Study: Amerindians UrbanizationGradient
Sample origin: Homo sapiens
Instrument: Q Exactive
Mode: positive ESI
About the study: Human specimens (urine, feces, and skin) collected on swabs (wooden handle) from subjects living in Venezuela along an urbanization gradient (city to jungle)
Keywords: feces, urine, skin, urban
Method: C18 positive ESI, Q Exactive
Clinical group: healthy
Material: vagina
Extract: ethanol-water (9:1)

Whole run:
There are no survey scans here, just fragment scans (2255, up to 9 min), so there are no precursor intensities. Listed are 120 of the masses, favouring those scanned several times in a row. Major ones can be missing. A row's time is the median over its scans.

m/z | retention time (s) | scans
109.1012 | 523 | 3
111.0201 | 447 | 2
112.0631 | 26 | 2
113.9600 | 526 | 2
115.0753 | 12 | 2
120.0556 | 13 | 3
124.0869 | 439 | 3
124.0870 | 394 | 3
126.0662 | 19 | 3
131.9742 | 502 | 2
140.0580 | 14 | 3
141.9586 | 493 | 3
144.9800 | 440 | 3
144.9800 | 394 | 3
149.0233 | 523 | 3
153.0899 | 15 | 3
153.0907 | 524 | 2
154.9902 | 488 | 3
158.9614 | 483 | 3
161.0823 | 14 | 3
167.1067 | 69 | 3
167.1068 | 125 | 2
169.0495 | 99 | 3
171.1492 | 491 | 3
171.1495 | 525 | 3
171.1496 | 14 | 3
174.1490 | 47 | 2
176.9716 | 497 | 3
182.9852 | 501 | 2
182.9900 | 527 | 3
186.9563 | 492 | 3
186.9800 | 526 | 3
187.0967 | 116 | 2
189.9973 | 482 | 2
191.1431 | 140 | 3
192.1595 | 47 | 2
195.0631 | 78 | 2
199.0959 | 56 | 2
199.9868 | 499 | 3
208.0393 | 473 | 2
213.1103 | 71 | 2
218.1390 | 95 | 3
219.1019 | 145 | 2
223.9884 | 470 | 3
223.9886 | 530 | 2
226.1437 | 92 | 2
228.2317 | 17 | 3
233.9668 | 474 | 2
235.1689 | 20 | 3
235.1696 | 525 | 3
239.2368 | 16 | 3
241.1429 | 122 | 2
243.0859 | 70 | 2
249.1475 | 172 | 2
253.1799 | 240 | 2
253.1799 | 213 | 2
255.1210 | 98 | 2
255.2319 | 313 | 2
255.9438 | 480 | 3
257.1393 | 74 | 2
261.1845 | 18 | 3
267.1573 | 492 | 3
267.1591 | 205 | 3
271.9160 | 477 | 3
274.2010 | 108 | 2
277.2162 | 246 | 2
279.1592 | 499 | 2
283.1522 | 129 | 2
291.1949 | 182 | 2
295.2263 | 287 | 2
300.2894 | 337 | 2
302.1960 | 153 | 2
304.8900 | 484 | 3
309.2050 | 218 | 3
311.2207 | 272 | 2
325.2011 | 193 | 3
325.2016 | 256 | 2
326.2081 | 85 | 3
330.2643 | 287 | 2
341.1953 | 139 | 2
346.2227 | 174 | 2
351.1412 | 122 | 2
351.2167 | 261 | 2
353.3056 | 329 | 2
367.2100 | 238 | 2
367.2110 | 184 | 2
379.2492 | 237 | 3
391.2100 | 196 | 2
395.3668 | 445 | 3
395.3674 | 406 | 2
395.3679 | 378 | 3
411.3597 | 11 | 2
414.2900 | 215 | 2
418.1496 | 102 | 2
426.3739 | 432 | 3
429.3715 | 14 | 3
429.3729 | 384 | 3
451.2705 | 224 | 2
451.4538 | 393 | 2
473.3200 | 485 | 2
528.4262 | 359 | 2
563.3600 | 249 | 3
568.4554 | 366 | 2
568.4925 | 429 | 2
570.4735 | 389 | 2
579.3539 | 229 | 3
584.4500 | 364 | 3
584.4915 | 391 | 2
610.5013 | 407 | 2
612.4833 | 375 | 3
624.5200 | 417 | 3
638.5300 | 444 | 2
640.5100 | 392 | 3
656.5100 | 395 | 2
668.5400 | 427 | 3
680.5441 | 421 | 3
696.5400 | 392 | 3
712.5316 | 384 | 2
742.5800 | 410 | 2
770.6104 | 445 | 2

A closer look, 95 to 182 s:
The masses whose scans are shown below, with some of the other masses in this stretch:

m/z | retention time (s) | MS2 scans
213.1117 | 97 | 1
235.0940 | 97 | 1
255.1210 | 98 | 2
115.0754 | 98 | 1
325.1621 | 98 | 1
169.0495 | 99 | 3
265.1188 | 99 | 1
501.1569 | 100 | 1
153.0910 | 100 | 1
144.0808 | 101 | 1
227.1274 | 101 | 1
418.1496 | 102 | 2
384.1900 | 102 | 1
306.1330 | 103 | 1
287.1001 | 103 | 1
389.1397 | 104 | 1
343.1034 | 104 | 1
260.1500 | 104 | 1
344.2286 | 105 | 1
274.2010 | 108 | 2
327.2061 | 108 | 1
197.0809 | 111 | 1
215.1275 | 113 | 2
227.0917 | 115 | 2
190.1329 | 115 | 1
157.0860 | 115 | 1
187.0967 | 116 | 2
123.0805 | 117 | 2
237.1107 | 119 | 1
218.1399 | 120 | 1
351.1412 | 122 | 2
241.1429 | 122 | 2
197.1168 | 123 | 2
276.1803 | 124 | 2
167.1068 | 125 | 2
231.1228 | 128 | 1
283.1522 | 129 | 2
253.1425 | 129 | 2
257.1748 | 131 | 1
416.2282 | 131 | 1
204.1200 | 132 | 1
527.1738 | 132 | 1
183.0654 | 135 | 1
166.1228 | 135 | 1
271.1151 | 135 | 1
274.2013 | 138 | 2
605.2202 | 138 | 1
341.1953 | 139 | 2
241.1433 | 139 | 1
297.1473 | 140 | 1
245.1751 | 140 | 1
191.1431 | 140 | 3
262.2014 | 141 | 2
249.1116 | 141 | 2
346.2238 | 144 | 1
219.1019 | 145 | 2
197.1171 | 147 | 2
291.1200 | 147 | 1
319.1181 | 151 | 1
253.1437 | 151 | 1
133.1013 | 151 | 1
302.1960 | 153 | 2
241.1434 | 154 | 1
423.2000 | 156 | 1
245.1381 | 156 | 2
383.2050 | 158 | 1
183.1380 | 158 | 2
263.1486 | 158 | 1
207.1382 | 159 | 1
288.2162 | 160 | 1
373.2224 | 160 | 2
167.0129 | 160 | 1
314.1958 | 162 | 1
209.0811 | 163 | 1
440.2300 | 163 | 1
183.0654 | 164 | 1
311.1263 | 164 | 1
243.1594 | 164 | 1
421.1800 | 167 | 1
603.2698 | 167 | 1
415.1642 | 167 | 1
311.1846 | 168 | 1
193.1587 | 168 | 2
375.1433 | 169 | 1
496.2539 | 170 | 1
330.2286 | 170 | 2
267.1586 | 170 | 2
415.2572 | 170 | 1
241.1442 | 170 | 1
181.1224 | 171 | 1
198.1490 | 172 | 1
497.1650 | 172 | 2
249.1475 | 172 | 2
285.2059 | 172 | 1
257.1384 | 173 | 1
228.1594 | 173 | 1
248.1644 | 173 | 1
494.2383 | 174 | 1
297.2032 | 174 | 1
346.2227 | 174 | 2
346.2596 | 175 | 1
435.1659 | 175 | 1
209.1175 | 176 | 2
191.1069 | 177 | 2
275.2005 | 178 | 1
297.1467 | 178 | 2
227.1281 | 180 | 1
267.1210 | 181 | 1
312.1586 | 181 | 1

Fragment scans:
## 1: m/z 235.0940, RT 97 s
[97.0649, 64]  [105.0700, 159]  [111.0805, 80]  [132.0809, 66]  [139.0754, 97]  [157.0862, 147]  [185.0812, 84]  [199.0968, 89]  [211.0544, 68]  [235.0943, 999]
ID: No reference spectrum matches. No formula scored well. Fragments with one fitting formula: 157.0862 C8H13O3+, 132.0809 C9H10N+, 105.0700 C8H9+.

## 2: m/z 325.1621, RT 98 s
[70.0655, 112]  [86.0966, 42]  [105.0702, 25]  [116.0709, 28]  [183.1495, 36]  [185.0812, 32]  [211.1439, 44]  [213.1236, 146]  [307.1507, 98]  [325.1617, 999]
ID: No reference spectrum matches. Ranked ion formulas (unconfirmed): C12H25N2O8+ 0.57. If right, neutral C12H24N2O8, [M+H]+. Precursor loses H2O to 307.1507. Fragments with one fitting formula: 116.0709 C5H10NO2+, 105.0702 C8H9+, 86.0966 C5H12N+, 70.0655 C4H8N+. Possible markers: 86.0966 (leucine or isoleucine immonium), 70.0655 (proline immonium).

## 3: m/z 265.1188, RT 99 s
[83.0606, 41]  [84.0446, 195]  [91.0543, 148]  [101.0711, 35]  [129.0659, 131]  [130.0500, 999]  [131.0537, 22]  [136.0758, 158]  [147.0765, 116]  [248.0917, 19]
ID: C13H16N2O4, seen as [M+H]+. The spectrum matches Phenylacetylglutamine, NC(=O)CCC(NC(=O)Cc1ccccc1)C(=O)O (MSI level 2). (Carboxylic acids and derivatives)

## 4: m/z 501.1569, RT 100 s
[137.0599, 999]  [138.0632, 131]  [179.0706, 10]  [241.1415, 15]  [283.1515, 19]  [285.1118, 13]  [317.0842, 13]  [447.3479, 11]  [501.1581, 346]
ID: Tentatively Kelampayoside A, COc1cc(OC2OC(COC3OCC(O)(CO)C3O)C(O)C(O)C2O)cc(OC)c1OC or a related isomer (C20H30O13, [M+Na]+).
Ranked candidates for C20H30O13 [M+Na]+:
  10% Kelampayoside A, COc1cc(OC2OC(COC3OCC(O)(CO)C3O)C(O)C(O)C2O)cc(OC)c1OC
  5% COc1cc(OC2OC(COC3OCC(O)C(O)C3O)C(O)C(O)C2O)cc(OC)c1OC
  85% none of these

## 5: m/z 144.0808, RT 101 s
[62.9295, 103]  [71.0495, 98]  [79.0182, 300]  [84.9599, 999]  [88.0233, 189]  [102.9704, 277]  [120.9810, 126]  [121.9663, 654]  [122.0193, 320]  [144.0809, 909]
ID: Tentative composition C10H10N+. A better scan would help confirm this. Much of the strong signal is not assigned to this ion.

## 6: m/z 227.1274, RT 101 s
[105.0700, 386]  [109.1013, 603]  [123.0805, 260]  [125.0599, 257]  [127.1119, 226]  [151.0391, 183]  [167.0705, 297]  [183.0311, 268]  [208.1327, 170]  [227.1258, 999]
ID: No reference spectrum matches. Ranked ion formulas (unconfirmed): C12H19O4+ 0.88. Fragments with one fitting formula: 109.1013 C8H13+, 105.0700 C8H9+.

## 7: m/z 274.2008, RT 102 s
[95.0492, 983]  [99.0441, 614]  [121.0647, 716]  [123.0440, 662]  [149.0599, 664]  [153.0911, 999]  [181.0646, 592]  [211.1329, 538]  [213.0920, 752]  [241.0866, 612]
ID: Composition C14H28NO4+; not identified further. Likely class: Carboxylic acids and derivatives. A better scan would help confirm this.

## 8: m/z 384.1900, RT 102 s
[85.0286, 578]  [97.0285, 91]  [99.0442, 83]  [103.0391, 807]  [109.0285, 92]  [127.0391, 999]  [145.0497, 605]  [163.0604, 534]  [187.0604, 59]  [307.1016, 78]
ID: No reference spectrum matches. No formula scored well. Fragments with one fitting formula: 103.0391 C4H7O3+, 99.0442 C5H7O2+, 85.0286 C4H5O2+.

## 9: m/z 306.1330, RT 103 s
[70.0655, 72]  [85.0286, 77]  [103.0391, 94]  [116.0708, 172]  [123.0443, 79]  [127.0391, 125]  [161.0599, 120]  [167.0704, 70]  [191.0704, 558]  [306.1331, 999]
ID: Tentative composition C16H20NO5+. A better scan would help confirm this.

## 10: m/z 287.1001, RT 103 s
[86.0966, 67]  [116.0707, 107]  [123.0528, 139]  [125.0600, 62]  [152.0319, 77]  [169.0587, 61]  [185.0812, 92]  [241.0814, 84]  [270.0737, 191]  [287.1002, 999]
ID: Elutes with scan 3, and the two masses fit one molecule, C13H16N2O4, as [M+H]+ there and [M+Na]+ here. Likely Phenylacetylglutamine, NC(=O)CCC(NC(=O)Cc1ccccc1)C(=O)O or a close isomer (C13H16N2O4, [M+Na]+). Likely class: Carboxylic acids and derivatives.
Ranked candidates for C13H16N2O4 [M+Na]+:
  32% Phenylacetylglutamine, NC(=O)CCC(NC(=O)Cc1ccccc1)C(=O)O
  68% none of these

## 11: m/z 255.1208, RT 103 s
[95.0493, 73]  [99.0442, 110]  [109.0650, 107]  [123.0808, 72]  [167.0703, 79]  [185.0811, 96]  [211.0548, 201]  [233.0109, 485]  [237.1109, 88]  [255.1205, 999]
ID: Ion C11H20NaO5+, likely [M+Na]+ of C11H20O5; structure open. A better scan would help confirm this.

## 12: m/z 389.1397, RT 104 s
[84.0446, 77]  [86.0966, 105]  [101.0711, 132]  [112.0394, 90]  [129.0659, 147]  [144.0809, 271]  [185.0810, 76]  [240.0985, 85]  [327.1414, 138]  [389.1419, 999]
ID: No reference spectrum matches. No formula scored well. Fragments with one fitting formula: 144.0809 C10H10N+, 129.0659 C5H9N2O2+, 112.0394 C5H6NO2+, 101.0711 C4H9N2O+, 86.0966 C5H12N+. Possible markers: 86.0966 (leucine or isoleucine immonium).

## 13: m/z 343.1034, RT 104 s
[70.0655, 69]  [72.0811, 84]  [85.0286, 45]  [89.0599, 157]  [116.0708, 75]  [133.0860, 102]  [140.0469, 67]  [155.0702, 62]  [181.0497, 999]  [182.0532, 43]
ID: Tentatively COc1cc(C(=O)OCC2OC(O)C(O)C(O)C2O)cc(OC)c1O or a related isomer (C15H20O10, [M+H-H2O]+).
Ranked candidates for C15H20O10 [M+H-H2O]+:
  35% COc1cc(C(=O)OCC2OC(O)C(O)C(O)C2O)cc(OC)c1O
  9% Benzoic acid + 1O, 2MeO, O-Hex, COc1cc(C(=O)OC2OC(CO)C(O)C(O)C2O)cc(OC)c1O
  56% none of these

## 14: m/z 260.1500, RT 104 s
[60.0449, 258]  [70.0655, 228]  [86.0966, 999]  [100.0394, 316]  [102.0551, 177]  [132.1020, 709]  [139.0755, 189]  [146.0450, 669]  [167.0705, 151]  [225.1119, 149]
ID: Ion C12H22NO5+, likely [M+H]+ of C12H21NO5; structure open. Likely class: Carboxylic acids and derivatives.

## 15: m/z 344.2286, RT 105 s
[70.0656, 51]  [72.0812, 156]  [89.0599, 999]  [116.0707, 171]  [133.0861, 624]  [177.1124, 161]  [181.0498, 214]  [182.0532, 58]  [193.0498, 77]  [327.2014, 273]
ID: [M+NH4]+ of C14H30O8, probably heptaethylene glycol, OCCOCCOCCOCCOCCOCCOCCO.
Ranked candidates for C14H30O8 [M+NH4]+:
  78% heptaethylene glycol, OCCOCCOCCOCCOCCOCCOCCO
  22% none of these

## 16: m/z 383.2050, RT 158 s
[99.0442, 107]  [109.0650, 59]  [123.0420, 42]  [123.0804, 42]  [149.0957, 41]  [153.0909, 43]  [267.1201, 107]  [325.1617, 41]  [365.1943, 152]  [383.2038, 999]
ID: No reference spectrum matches. No formula scored well. Precursor loses H2O to 365.1943. Fragments with one fitting formula: 109.0650 C7H9O+, 99.0442 C5H7O2+.

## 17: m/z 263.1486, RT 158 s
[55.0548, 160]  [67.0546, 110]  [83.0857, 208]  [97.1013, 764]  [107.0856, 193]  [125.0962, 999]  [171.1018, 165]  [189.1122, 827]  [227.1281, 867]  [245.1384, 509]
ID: Probably MG 9:1;O2, C12H22O6, as [M+H]+.

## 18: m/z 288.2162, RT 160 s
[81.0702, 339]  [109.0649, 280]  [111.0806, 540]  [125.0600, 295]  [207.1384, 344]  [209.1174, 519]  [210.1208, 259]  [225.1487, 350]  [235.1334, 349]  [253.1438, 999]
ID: Tentative composition C15H30NO4+. A better scan would help confirm this.

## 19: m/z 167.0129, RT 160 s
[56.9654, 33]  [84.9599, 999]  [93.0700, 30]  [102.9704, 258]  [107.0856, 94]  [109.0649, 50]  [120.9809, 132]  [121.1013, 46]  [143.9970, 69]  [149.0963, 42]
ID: Likely inorganic or metal-containing ion.

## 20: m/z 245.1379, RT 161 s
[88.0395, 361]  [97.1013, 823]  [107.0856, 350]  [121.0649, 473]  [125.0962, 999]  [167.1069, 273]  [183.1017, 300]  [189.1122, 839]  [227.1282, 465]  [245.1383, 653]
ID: Comes out with scan 17, and together they fit one molecule, C12H22O6, as [M+H]+ there and [M+H-H2O]+ here. The ion is then C12H21O5+.

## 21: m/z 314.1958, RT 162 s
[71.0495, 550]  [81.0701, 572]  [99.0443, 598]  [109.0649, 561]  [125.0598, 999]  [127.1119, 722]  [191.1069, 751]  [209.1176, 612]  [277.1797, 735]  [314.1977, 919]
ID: Ion C16H28NO5+, likely [M+NH4]+ of C16H24O5; structure open.

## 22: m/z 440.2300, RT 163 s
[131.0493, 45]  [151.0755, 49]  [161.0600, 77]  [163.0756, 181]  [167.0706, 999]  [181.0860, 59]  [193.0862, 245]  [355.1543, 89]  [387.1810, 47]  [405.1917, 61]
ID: [M+NH4]+ of C22H30O8; best candidate, uncertain: 5,5'-Dimethoxysecoisolariciresinol, COc1cc(CC(CO)C(CO)Cc2cc(OC)c(O)c(OC)c2)cc(OC)c1O. Likely class: Dibenzylbutane lignans.
Ranked candidates for C22H30O8 [M+NH4]+:
  54% 5,5'-Dimethoxysecoisolariciresinol, COc1cc(CC(CO)C(CO)Cc2cc(OC)c(O)c(OC)c2)cc(OC)c1O
  46% none of these

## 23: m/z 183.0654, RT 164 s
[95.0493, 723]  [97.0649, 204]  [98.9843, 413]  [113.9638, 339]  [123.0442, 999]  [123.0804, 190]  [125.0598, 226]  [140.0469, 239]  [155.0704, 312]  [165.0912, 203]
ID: Tentatively Syringaldehyde, COc1cc(C=O)cc(OC)c1O or a related isomer (C9H10O4, [M+H]+). Likely class: Phenols.
Ranked candidates for C9H10O4 [M+H]+:
  10% Syringaldehyde, COc1cc(C=O)cc(OC)c1O
  90% none of these

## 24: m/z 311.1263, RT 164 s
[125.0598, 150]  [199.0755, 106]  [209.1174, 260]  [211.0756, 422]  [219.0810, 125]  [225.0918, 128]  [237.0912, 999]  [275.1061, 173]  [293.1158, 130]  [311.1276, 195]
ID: Tentative composition C19H19O4+. A better scan would help confirm this.

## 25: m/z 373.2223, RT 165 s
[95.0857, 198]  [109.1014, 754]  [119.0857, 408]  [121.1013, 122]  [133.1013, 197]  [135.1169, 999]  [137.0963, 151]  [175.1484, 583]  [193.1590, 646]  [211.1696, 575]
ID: Ion C19H33O7+, likely [M+H]+ of C19H32O7; structure open. Likely class: Fatty Acyls.
Ranked candidates for C19H32O7 [M+H]+:
  12% CC1=CC(=O)CC(C)(C)C1CCC(C)OC1OC(CO)C(O)C(O)C1O
  88% none of these

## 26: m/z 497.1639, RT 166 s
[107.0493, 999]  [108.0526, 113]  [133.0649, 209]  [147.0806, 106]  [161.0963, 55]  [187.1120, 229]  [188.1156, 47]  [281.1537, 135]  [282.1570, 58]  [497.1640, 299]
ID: Ion C21H30NaO12+, likely [M+Na]+ of C21H30O12; structure open. A better scan would help confirm this.

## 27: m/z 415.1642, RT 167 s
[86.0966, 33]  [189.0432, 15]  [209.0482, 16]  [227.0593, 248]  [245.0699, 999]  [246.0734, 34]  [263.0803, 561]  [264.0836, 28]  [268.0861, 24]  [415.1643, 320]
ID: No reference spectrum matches. Ranked ion formulas (unconfirmed): C17H27N4O6S+ 0.13.

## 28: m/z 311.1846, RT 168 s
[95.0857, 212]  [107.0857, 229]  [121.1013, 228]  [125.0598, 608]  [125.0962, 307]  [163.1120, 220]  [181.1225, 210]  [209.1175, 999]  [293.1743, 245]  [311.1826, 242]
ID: Tentative composition C17H27O5+. A better scan would help confirm this.

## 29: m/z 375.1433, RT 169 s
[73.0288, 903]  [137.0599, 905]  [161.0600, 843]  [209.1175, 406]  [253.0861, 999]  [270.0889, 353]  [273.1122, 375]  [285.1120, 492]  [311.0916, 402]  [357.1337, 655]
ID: Composition C20H23O7+; not identified further. A better scan would help confirm this.

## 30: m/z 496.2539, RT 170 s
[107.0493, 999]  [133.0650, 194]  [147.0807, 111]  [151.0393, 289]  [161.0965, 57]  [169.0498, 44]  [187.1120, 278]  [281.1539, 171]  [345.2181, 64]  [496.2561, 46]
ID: Tentatively OCC1OC(OC(CCc2ccc(O)cc2)CC(O)CCc2ccc(O)cc2)C(O)C(O)C1O or a related isomer (C25H34O9, [M+NH4]+).

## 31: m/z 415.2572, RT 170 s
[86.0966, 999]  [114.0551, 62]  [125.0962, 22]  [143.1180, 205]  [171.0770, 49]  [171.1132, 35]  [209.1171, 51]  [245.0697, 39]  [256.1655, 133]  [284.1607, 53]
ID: Tentative composition C19H35N4O6+. A better scan would help confirm this.

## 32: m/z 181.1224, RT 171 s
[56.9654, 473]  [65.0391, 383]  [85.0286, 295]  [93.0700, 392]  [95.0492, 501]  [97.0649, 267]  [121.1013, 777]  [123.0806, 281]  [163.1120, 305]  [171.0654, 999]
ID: Ion C11H17O2+, likely [M+H]+ of C11H16O2; structure open.

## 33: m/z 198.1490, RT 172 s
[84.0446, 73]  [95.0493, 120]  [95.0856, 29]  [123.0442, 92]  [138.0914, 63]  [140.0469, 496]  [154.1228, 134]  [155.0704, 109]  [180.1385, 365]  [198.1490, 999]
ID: Composition C11H20NO2+; not identified further.

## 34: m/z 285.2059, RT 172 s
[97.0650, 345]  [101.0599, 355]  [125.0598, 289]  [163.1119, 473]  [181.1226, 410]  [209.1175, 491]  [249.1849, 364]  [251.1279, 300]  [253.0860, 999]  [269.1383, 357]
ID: Composition C16H29O4+; not identified further.

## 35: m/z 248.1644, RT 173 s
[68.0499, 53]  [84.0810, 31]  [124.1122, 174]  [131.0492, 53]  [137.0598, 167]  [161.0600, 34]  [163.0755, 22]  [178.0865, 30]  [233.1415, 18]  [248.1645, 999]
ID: Ion C15H22NO2+, likely [M+H]+ of C15H21NO2; structure open.

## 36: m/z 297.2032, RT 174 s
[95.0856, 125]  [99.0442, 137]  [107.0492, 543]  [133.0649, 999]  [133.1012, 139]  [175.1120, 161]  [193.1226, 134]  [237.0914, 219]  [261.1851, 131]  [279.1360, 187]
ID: Tentative composition C17H29O4+.

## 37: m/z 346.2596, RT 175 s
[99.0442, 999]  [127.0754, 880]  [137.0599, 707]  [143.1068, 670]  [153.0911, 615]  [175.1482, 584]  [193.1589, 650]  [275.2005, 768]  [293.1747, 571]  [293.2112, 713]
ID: Ion C18H36NO5+, likely [M+NH4]+ of C18H32O5; structure open.

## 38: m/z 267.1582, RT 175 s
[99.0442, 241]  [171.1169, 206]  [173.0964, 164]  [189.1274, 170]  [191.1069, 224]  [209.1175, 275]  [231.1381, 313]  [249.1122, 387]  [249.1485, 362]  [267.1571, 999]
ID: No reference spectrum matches. No formula scored well. Precursor loses H2O to 249.1485, 2 H2O to 231.1381.

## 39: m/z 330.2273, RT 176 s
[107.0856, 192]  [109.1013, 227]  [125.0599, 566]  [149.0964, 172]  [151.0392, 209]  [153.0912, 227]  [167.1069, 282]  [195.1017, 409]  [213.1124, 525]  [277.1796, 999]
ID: Ion C17H32NO5+, likely [M+NH4]+ of C17H28O5; structure open.

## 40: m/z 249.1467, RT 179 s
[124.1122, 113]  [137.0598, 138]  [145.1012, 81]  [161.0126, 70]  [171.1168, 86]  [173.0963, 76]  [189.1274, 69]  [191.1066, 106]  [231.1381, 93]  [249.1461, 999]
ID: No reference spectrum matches. No formula scored well. Fragments with one fitting formula: 171.1168 C13H15+, 145.1012 C11H13+, 124.1122 C8H14N+.

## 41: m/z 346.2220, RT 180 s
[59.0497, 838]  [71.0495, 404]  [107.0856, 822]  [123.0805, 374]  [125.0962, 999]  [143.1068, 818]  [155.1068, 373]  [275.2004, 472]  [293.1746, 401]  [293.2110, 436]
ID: Ion C17H32NO6+, likely [M+NH4]+ of C17H28O6; structure open.

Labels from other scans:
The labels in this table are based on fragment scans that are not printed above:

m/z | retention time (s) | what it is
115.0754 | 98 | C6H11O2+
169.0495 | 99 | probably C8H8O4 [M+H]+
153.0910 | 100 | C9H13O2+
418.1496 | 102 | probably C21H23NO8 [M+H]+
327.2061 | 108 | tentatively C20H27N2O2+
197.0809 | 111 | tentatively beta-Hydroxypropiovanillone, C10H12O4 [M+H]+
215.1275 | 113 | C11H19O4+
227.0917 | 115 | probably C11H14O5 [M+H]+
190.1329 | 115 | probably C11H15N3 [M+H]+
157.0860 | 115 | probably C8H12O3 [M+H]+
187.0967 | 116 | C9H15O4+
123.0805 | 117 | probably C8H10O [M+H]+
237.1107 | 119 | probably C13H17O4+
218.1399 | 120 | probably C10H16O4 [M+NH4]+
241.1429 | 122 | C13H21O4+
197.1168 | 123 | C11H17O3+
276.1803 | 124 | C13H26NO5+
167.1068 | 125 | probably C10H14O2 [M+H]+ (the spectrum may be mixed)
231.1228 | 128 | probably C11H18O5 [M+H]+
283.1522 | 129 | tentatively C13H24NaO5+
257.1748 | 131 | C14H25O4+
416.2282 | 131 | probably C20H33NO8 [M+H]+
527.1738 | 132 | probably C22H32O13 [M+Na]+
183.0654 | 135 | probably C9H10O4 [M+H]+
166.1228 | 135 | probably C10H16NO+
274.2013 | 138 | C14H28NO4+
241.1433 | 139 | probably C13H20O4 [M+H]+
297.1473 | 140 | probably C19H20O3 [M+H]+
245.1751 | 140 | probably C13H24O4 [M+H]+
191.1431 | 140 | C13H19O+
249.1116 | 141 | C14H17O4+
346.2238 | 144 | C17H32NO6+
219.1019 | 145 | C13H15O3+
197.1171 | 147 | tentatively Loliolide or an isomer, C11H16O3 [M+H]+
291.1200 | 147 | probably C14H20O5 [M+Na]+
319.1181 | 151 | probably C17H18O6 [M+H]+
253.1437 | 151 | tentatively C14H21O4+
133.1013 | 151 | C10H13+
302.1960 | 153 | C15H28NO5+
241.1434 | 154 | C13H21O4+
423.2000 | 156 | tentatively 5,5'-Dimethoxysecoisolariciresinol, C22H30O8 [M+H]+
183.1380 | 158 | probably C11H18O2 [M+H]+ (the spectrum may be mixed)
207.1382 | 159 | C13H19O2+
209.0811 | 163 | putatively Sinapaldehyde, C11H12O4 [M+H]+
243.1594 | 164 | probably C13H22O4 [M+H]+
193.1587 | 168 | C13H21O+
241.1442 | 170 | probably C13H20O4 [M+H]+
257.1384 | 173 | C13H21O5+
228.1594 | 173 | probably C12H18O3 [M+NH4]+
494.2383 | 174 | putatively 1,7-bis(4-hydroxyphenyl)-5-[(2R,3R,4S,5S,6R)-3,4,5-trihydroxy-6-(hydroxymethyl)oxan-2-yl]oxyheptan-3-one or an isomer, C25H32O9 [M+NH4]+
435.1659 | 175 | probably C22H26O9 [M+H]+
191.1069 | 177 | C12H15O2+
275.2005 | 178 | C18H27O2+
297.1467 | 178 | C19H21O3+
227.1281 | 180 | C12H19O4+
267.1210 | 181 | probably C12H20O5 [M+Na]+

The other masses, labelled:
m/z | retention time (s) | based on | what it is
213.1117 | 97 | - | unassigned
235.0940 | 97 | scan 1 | unassigned
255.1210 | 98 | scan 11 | probably C11H20O5 [M+Na]+
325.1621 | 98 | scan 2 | unassigned
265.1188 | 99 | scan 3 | putatively Phenylacetylglutamine, C13H16N2O4 [M+H]+
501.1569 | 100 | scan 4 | tentatively Kelampayoside A or an isomer, C20H30O13 [M+Na]+
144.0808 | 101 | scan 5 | tentatively C10H10N+ (the spectrum may be mixed)
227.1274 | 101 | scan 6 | unassigned
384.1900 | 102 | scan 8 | unassigned
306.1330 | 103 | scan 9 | tentatively C16H20NO5+
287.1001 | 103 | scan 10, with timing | probably [M+Na]+ of the molecule that gives 265.1188 (putatively Phenylacetylglutamine)
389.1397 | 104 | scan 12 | unassigned
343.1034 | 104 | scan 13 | tentatively COc1cc(C(=O)OCC2OC(O)C(O)C(O)C2O)cc(OC)c1O or an isomer, C15H20O10 [M+H-H2O]+
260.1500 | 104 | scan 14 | probably C12H21NO5 [M+H]+
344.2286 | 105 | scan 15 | likely heptaethylene glycol, C14H30O8 [M+NH4]+, usually a lab contaminant
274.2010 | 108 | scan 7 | probably C14H28NO4+
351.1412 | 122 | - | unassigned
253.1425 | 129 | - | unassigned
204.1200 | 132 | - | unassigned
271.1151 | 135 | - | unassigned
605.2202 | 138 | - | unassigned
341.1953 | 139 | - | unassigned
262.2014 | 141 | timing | probably [M+NH4]+ of the molecule that gives 245.1751 (C13H24O4)
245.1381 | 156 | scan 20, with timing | probably [M+H-H2O]+ of the molecule that gives 263.1486 (likely MG 9:1;O2)
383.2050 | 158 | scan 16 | unassigned
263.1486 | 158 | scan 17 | likely MG 9:1;O2, C12H22O6 [M+H]+
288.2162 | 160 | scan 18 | tentatively C15H30NO4+
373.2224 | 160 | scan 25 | probably C19H32O7 [M+H]+
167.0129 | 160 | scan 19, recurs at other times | probably an inorganic or metal-containing ion (perhaps background, or a peak's tail)
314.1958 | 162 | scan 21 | probably C16H24O5 [M+NH4]+
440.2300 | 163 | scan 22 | tentatively 5,5'-Dimethoxysecoisolariciresinol, C22H30O8 [M+NH4]+
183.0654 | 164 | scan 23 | tentatively Syringaldehyde or an isomer, C9H10O4 [M+H]+
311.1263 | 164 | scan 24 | tentatively C19H19O4+
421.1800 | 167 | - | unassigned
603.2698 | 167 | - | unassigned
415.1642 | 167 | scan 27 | unassigned
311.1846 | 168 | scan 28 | tentatively C17H27O5+
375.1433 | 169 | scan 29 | probably C20H23O7+
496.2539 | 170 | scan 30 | tentatively OCC1OC(OC(CCc2ccc(O)cc2)CC(O)CCc2ccc(O)cc2)C(O)C(O)C1O or an isomer, C25H34O9 [M+NH4]+
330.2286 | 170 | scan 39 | probably C17H28O5 [M+NH4]+
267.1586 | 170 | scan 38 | unassigned
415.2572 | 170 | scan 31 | tentatively C19H35N4O6+
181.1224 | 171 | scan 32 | probably C11H16O2 [M+H]+
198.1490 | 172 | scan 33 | C11H20NO2+
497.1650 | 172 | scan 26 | probably C21H30O12 [M+Na]+
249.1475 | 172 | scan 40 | unassigned
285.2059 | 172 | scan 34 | C16H29O4+
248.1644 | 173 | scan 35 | probably C15H21NO2 [M+H]+
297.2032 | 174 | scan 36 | tentatively C17H29O4+
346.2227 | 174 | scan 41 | probably C17H28O6 [M+NH4]+
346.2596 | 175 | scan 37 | probably C18H32O5 [M+NH4]+
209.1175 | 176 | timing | probably [M+H-2H2O]+ of the molecule that gives 267.1210 (C12H20O5)
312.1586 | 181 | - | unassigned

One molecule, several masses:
- At 99 s, 2 masses probably come from one molecule, putatively Phenylacetylglutamine (C13H16N2O4): 265.1188 [M+H]+ and 287.1001 [M+Na]+.
- At 140 s, 2 masses probably come from one molecule, C13H24O4: 245.1751 [M+H]+ and 262.2014 [M+NH4]+.
- At 158 s, 2 masses probably come from one molecule, likely MG 9:1;O2 (C12H22O6): 263.1486 [M+H]+ and 245.1381 [M+H-H2O]+.
- At 181 s, 2 masses probably come from one molecule, C12H20O5: 267.1210 [M+Na]+ and 209.1175 [M+H-2H2O]+.